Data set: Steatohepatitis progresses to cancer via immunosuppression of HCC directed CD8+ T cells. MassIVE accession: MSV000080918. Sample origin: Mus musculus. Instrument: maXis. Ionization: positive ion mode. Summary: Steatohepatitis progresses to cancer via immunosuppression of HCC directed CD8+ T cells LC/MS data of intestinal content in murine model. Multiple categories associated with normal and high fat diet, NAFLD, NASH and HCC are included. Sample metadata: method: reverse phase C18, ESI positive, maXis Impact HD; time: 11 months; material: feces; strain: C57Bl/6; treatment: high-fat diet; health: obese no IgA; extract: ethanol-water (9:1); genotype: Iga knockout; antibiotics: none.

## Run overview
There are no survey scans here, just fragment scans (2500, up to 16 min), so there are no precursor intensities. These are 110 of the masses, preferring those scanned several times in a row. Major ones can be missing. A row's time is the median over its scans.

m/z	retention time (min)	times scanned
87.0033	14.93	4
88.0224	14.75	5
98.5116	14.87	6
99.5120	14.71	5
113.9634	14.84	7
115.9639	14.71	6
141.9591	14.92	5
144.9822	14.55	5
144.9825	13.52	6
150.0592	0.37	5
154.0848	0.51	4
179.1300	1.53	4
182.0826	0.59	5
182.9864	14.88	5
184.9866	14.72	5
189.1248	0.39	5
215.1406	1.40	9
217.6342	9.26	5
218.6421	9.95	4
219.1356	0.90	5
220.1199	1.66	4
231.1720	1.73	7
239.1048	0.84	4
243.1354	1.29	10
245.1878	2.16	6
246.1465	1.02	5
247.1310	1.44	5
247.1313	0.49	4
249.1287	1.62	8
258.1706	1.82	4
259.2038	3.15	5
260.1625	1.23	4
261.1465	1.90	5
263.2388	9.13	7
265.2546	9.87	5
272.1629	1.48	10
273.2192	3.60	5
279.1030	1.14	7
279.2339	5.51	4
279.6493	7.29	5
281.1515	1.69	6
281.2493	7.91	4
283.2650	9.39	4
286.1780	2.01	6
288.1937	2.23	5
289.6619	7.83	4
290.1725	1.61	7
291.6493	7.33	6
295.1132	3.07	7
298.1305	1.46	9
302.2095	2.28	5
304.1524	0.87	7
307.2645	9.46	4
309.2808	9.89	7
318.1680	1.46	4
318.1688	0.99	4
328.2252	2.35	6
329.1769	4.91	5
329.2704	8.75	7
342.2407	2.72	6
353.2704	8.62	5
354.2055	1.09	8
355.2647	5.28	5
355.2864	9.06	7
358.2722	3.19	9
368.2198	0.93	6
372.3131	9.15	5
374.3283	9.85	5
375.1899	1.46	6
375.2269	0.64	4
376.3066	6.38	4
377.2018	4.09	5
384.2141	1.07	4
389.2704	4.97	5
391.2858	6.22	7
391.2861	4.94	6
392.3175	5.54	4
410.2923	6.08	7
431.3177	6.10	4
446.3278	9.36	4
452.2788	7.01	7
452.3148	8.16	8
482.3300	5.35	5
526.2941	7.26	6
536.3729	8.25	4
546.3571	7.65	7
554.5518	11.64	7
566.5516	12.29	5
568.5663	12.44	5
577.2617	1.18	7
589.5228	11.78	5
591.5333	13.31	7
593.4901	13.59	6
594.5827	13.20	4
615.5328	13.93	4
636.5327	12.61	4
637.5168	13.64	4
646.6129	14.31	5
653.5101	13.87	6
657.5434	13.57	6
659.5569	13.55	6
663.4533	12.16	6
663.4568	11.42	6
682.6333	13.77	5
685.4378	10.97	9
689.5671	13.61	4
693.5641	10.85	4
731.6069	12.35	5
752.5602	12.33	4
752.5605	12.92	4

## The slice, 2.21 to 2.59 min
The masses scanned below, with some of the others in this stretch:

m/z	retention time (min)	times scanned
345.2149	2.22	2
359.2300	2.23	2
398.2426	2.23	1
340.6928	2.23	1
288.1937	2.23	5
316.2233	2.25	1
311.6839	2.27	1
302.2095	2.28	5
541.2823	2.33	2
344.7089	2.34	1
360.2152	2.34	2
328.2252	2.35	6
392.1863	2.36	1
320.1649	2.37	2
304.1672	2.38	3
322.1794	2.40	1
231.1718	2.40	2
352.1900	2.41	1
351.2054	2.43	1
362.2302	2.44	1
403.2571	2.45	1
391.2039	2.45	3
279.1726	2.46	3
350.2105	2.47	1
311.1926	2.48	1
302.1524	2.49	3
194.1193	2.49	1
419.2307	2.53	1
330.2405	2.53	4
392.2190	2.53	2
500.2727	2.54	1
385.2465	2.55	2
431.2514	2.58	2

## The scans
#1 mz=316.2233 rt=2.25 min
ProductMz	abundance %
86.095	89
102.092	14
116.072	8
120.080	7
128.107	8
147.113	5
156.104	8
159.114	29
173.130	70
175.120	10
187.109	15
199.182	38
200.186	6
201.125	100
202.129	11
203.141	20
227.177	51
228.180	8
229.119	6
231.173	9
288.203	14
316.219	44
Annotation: Ion formula probably C15H30N3O4+. A better scan would help confirm this.
Assigned peaks: 86.095 C5H12N+; 102.092 C5H12NO+; 116.072 C5H10NO2+; 120.080 C8H10N+; 128.107 C7H14NO+; 147.113 C6H15N2O2+; 159.114 C7H15N2O2+; 187.109 C8H15N2O3+; 199.182 C11H23N2O+; 201.125 C9H17N2O3+; 203.141 C9H19N2O3+; 227.177 C12H23N2O2+; 229.119 C10H17N2O4+

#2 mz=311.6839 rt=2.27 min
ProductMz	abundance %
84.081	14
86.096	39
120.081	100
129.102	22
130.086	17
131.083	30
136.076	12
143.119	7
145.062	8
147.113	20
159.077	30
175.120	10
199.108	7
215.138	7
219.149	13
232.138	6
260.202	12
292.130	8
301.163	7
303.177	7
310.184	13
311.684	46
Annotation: By mass alone: 86.096 C5H12N+, 84.081 C5H10N+. Often a marker: 86.096 (leucine or isoleucine immonium); isomers are possible.

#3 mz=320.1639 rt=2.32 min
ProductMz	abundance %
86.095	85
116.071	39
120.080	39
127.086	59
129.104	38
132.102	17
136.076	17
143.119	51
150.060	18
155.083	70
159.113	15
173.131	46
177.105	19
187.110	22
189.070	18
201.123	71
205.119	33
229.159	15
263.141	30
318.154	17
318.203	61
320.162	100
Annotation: Ion formula probably C16H22N3O4+.
Assigned peaks: 86.095 C5H12N+; 116.071 C5H10NO2+; 120.080 C8H10N+; 127.086 C6H11N2O+; 129.104 C6H13N2O+; 132.102 C6H14NO2+; 136.076 C8H10NO+; 143.119 C7H15N2O+; 155.083 C7H11N2O2+; 159.113 C7H15N2O2+; 173.131 C13H17+; 189.070 C15H9+; 201.123 C9H17N2O3+; 205.119 C8H17N2O4+; 263.141 C14H19N2O3+; 320.162 C16H22N3O4+ (precursor)

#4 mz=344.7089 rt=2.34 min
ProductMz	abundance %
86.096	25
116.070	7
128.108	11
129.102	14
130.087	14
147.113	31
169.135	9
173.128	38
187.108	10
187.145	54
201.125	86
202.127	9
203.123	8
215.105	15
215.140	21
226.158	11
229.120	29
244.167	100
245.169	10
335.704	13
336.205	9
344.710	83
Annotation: By mass alone: 130.087 C6H12NO2+, 128.108 C7H14NO+, 116.070 C5H10NO2+, 86.096 C5H12N+. Often a marker: 86.096 (leucine or isoleucine immonium); isomers are possible.

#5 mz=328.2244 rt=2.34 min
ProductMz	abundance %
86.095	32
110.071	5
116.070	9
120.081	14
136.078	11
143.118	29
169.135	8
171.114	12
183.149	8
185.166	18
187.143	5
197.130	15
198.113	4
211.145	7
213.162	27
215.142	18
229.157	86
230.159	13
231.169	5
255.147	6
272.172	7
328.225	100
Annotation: C16H30N3O4+; most likely C16H29N3O4 as [M+H]+. No structure assigned.
Assigned peaks: 86.095 C5H12N+; 110.071 C5H8N3+; 116.070 C5H10NO2+; 120.081 C8H10N+; 143.118 C7H15N2O+; 169.135 C9H17N2O+; 171.114 C8H15N2O2+; 183.149 C10H19N2O+; 185.166 C10H21N2O+; 187.143 C9H19N2O2+; 197.130 C10H17N2O2+; 198.113 C10H16NO3+; 211.145 C11H19N2O2+; 215.142 C15H19O+; 231.169 C11H23N2O3+; 328.225 C16H30N3O4+ (precursor)
Structure candidates for C16H29N3O4 [M+H]+, most likely first: CCC(C)C(NC(=O)C1CCCN1C(=O)C(N)C(C)C)C(=O)O, p=24%; Diprotin B, CC(C)CC(NC(=O)C1CCCN1C(=O)C(N)C(C)C)C(=O)O, p=17%; Ile-Pro-Val, CCC(C)C(N)C(=O)N1CCCC1C(=O)NC(C(=O)O)C(C)C, p=7%; none of these, p=52%

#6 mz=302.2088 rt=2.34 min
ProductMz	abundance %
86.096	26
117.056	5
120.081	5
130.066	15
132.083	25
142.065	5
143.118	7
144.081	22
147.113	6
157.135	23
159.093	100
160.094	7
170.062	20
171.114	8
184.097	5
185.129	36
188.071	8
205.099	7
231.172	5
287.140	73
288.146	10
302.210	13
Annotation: C14H28N3O4+; most likely C14H27N3O4 as [M+H]+. No structure assigned. A better scan would help confirm this.
Assigned peaks: 86.096 C5H12N+; 120.081 C8H10N+; 130.066 C9H8N+; 142.065 C10H8N+; 143.118 C7H15N2O+; 144.081 C10H10N+; 147.113 C6H15N2O2+; 159.093 C10H11N2+; 171.114 C8H15N2O2+; 184.097 C9H14NO3+; 185.129 C9H17N2O2+; 231.172 C11H23N2O3+; 302.210 C14H28N3O4+ (precursor)
Structure candidates for C14H27N3O4 [M+H]+, most likely first: Ala-Leu-Val, CC(C)CC(NC(=O)C(C)N)C(=O)NC(C(=O)O)C(C)C, p=16%; Ala-Ile-Val, CCC(C)C(NC(=O)C(C)N)C(=O)NC(C(=O)O)C(C)C, p=8%; Ala-Val-Leu, CC(C)CC(NC(=O)C(NC(=O)C(C)N)C(C)C)C(=O)O, p=3%; none of these, p=73%

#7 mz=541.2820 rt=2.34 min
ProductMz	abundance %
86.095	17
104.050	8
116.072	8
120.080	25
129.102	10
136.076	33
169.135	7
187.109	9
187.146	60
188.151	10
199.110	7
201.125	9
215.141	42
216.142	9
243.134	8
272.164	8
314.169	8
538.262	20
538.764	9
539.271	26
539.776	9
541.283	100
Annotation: By mass alone: 104.050 C7H6N+, 86.095 C5H12N+. Often a marker: 86.095 (leucine or isoleucine immonium); isomers are possible.

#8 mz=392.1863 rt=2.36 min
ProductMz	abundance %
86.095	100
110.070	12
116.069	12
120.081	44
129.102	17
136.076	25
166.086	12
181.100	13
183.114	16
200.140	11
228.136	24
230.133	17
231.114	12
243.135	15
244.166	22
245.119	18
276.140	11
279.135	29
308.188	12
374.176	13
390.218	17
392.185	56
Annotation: Mass differences fit H2O to 374.176, C6H10O5 to 230.133. By mass alone: 120.081 C8H10N+, 86.095 C5H12N+. Often a marker: 120.081 (phenylalanine immonium), 86.095 (leucine or isoleucine immonium); isomers are possible. Candidate ion formulas, none certain: C16H30N3O6S+ 0.09.

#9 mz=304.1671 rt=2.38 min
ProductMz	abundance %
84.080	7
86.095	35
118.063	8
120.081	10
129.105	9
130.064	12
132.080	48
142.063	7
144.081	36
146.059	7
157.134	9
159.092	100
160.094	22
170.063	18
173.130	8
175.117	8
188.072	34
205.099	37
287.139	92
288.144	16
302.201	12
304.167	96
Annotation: [M+H]+ of C16H21N3O3; a weak lead is tryptophylvaline, CC(C)C(NC(=O)C(N)Cc1c[nH]c2ccccc12)C(=O)O or something close to it. Class: Carboxylic acids and derivatives.
Assigned peaks: 84.080 C5H10N+; 86.095 C5H12N+; 120.081 C8H10N+; 130.064 C9H8N+; 132.080 C9H10N+; 144.081 C10H10N+; 146.059 C9H8NO+; 157.134 C8H17N2O+; 159.092 C10H11N2+; 188.072 C11H10NO2+; 287.139 C16H19N2O3+; 304.167 C16H22N3O3+ (precursor)

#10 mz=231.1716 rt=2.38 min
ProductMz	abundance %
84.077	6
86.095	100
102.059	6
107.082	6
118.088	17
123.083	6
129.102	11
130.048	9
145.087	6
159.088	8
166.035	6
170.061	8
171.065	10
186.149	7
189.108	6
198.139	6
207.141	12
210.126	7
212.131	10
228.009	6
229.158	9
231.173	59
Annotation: By mass alone: 118.088 C5H12NO2+. Candidate ion formulas, none certain: C11H23N2O3+ 0.25.

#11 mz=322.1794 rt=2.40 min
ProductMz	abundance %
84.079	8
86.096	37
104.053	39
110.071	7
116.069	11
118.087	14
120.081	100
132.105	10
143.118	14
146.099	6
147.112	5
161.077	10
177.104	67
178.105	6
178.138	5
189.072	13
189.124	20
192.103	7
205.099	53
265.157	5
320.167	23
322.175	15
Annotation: Ion formula probably C16H24N3O4+. A better scan would help confirm this.

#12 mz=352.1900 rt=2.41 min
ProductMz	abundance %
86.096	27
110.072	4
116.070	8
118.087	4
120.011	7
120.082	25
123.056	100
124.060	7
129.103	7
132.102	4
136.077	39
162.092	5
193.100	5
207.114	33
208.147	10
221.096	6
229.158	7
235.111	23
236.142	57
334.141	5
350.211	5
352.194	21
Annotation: Ion formula probably C17H26N3O5+.
Assigned peaks: 86.096 C5H12N+; 110.072 C5H8N3+; 116.070 C5H10NO2+; 118.087 C5H12NO2+; 120.082 C8H10N+; 123.056 C6H7N2O+; 129.103 C6H13N2O+; 132.102 C6H14NO2+; 162.092 C10H12NO+; 193.100 C15H13+; 207.114 C11H15N2O2+; 221.096 C16H13O+; 229.158 C16H21O+

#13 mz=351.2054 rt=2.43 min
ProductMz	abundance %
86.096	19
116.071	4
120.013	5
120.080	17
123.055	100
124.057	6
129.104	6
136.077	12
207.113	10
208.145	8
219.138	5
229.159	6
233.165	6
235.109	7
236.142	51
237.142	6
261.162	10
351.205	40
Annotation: Ion formula probably C17H27N4O4+.
Assigned peaks: 86.096 C5H12N+; 116.071 C5H10NO2+; 120.080 C8H10N+; 123.055 C6H7N2O+; 129.104 C6H13N2O+; 136.077 C8H10NO+; 207.113 C11H15N2O2+; 208.145 C11H18N3O+; 219.138 C14H19O2+; 233.165 C14H21N2O+; 235.109 C12H15N2O3+; 351.205 C17H27N4O4+ (precursor)

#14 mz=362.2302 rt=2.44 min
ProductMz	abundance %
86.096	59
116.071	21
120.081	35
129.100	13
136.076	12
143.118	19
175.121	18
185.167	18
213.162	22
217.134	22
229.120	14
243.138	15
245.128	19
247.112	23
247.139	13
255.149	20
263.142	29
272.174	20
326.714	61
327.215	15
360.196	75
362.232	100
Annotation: By mass alone: 120.081 C8H10N+, 116.071 C5H10NO2+, 86.096 C5H12N+. Often a marker: 120.081 (phenylalanine immonium), 86.096 (leucine or isoleucine immonium); isomers are possible.

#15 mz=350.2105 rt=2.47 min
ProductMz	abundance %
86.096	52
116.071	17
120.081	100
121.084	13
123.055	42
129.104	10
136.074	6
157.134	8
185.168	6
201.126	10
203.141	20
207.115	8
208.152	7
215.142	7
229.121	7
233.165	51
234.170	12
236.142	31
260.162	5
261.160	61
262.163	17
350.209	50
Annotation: [M+H]+ of C18H27N3O4; a weak lead is Leu-Ala-Phe, CC(C)CC(N)C(=O)NC(C)C(=O)NC(Cc1ccccc1)C(=O)O or something close to it. Class: Polypeptides.
Assigned peaks: 86.096 C5H12N+; 116.071 C5H10NO2+; 120.081 C8H10N+; 123.055 C6H7N2O+; 129.104 C6H13N2O+; 157.134 C8H17N2O+; 201.126 C14H17O+; 203.141 C9H19N2O3+; 208.152 C9H22NO4+; 215.142 C15H19O+; 233.165 C14H21N2O+; 236.142 C17H18N+; 261.160 C15H21N2O2+; 350.209 C18H28N3O4+ (precursor)

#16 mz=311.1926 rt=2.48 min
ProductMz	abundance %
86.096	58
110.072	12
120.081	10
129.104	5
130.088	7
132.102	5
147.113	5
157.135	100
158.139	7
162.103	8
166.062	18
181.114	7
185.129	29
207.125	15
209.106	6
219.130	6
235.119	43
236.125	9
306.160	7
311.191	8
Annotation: By mass alone: 157.135 C8H17N2O+, 120.081 C8H10N+, 86.096 C5H12N+. Often a marker: 86.096 (leucine or isoleucine immonium); isomers are possible.

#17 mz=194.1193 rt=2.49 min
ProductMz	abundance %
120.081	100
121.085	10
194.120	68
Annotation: By mass alone: 120.081 C8H10N+. Often a marker: 120.081 (phenylalanine immonium); isomers are possible. Candidate ion formulas, none certain: C11H16NO2+ 0.41.

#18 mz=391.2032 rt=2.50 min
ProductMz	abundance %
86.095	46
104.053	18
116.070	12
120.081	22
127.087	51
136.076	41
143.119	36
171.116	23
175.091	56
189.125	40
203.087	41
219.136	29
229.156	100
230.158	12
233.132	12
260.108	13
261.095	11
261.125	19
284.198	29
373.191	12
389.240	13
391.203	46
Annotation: C16H31N4O5S+; most likely C16H30N4O5S as [M+H]+. No structure assigned.
Assigned peaks: 86.095 C5H12N+; 104.053 C4H10NS+; 116.070 C5H10NO2+; 120.081 C8H10N+; 127.087 C6H11N2O+; 136.076 C8H10NO+; 143.119 C7H15N2O+; 171.116 C13H15+; 175.091 C7H15N2OS+; 189.125 C8H17N2O3+; 219.136 C9H19N2O4+; 229.156 C11H21N2O3+; 233.132 C10H21N2O2S+; 284.198 C14H26N3O3+; 373.191 C16H29N4O4S+; 391.203 C16H31N4O5S+ (precursor)
Structure candidates for C16H30N4O5S [M+H]+, most likely first: CCC(C)C(NC(=O)CNC(=O)C(CCSC)NC(=O)C(C)N)C(=O)O (in silico), p=6%; CCC(C)C(NC(=O)CNC(=O)C(CCSC)NC(=O)CCN)C(=O)O, p=6%; none of these, p=88%

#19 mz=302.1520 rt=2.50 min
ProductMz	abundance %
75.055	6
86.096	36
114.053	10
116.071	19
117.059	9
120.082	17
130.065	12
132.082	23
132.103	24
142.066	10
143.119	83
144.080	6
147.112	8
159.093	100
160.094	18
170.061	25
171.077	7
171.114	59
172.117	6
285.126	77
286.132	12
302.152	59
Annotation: [M+H]+ of C16H19N3O3; probably trp-pro, NC(Cc1c[nH]c2ccccc12)C(=O)N1CCCC1C(=O)O or a near isomer. Class: Carboxylic acids and derivatives.
Assigned peaks: 75.055 C2H7N2O+; 86.096 C5H12N+; 116.071 C5H10NO2+; 120.082 C8H10N+; 130.065 C9H8N+; 132.082 C9H10N+; 132.103 C6H14NO2+; 142.066 C10H8N+; 143.119 C7H15N2O+; 144.080 C10H10N+; 147.112 C6H15N2O2+; 159.093 C10H11N2+; 170.061 C11H8NO+; 171.077 C7H11N2O3+; 171.114 C8H15N2O2+; 285.126 C16H17N2O3+; 302.152 C16H20N3O3+ (precursor)

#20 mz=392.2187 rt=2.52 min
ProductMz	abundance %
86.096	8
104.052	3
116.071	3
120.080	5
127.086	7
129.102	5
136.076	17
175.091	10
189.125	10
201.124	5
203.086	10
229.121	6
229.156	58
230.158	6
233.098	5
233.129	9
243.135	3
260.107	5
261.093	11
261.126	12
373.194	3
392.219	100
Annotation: [M+H]+ of C20H29N3O5; a weak lead is Tyr-Pro-Ile, CCC(C)C(NC(=O)C1CCCN1C(=O)C(N)Cc1ccc(O)cc1)C(=O)O or something close to it.
Assigned peaks: 86.096 C5H12N+; 116.071 C5H10NO2+; 120.080 C8H10N+; 127.086 C6H11N2O+; 129.102 C6H13N2O+; 136.076 C8H10NO+; 201.124 C9H17N2O3+; 203.086 C16H11+; 229.121 C15H17O2+; 229.156 C11H21N2O3+; 233.098 C17H13O+; 233.129 C13H17N2O2+; 243.135 C11H19N2O4+; 260.107 C18H14NO+; 392.219 C20H30N3O5+ (precursor)
Structure candidates for C20H29N3O5 [M+H]+, most likely first: Tyr-Pro-Ile, CCC(C)C(NC(=O)C1CCCN1C(=O)C(N)Cc1ccc(O)cc1)C(=O)O, p=8%; Tyr-Pro-Leu, CC(C)CC(NC(=O)C1CCCN1C(=O)C(N)Cc1ccc(O)cc1)C(=O)O, p=7%; none of these, p=85%

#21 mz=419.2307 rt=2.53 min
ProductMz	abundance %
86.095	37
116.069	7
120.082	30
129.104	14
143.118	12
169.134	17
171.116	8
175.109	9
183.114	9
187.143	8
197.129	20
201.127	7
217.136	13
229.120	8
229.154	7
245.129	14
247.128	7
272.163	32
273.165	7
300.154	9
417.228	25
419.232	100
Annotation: C21H31N4O5+; most likely C21H30N4O5 as [M+H]+. No structure assigned.
Assigned peaks: 86.095 C5H12N+; 120.082 C8H10N+; 143.118 C7H15N2O+; 169.134 C9H17N2O+; 171.116 C13H15+; 175.109 C7H15N2O3+; 183.114 C9H15N2O2+; 187.143 C9H19N2O2+; 197.129 C10H17N2O2+; 201.127 C14H17O+; 229.154 C11H21N2O3+; 245.129 C14H17N2O2+; 247.128 C10H19N2O5+; 272.163 C17H22NO2+; 300.154 C13H22N3O5+
Structure candidates for C21H30N4O5 [M+H]+, most likely first: CC(C)C(NC(=O)C1CCCN1C(=O)C(N)Cc1ccccc1)C(=O)NCC(=O)O (in silico), p=13%; none of these, p=87%

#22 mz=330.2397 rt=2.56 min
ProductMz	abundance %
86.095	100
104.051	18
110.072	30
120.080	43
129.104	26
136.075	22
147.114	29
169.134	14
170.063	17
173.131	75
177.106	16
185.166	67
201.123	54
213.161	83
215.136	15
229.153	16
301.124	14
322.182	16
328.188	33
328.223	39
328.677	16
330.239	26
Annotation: C16H32N3O4+; most likely C16H31N3O4 as [M+H]+. No structure assigned. A better scan would help confirm this.
Assigned peaks: 86.095 C5H12N+; 110.072 C5H8N3+; 120.080 C8H10N+; 136.075 C8H10NO+; 147.114 C6H15N2O2+; 169.134 C9H17N2O+; 173.131 C13H17+; 185.166 C10H21N2O+; 201.123 C9H17N2O3+; 213.161 C11H21N2O2+; 229.153 C11H21N2O3+; 330.239 C16H32N3O4+ (precursor)

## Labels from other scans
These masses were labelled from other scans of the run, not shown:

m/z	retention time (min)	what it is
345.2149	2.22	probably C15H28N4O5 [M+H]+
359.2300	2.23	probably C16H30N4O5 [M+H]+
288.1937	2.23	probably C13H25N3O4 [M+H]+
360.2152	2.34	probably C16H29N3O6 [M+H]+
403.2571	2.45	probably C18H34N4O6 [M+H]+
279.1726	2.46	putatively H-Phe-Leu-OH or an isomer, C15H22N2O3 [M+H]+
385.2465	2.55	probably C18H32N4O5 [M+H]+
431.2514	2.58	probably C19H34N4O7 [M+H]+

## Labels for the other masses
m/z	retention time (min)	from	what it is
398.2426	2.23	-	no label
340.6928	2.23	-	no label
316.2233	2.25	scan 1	tentatively C15H30N3O4+
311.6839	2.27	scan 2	no label
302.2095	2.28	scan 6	probably C14H27N3O4 [M+H]+
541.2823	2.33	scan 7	no label
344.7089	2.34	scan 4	no label
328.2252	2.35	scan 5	probably C16H29N3O4 [M+H]+
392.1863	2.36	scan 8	no label
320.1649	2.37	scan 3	tentatively C16H22N3O4+
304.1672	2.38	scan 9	tentatively tryptophylvaline or an isomer, C16H21N3O3 [M+H]+
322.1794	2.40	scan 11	tentatively C16H24N3O4+
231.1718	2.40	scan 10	no label
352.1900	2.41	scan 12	tentatively C17H26N3O5+
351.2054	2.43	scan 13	tentatively C17H27N4O4+
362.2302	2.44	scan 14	no label
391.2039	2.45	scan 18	probably C16H30N4O5S [M+H]+
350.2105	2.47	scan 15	tentatively Leu-Ala-Phe or an isomer, C18H27N3O4 [M+H]+
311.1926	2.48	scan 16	no label
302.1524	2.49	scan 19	likely trp-pro or an isomer, C16H19N3O3 [M+H]+
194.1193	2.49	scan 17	no label
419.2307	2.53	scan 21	probably C21H30N4O5 [M+H]+
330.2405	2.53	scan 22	probably C16H31N3O4 [M+H]+
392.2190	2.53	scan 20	tentatively Tyr-Pro-Ile or an isomer, C20H29N3O5 [M+H]+
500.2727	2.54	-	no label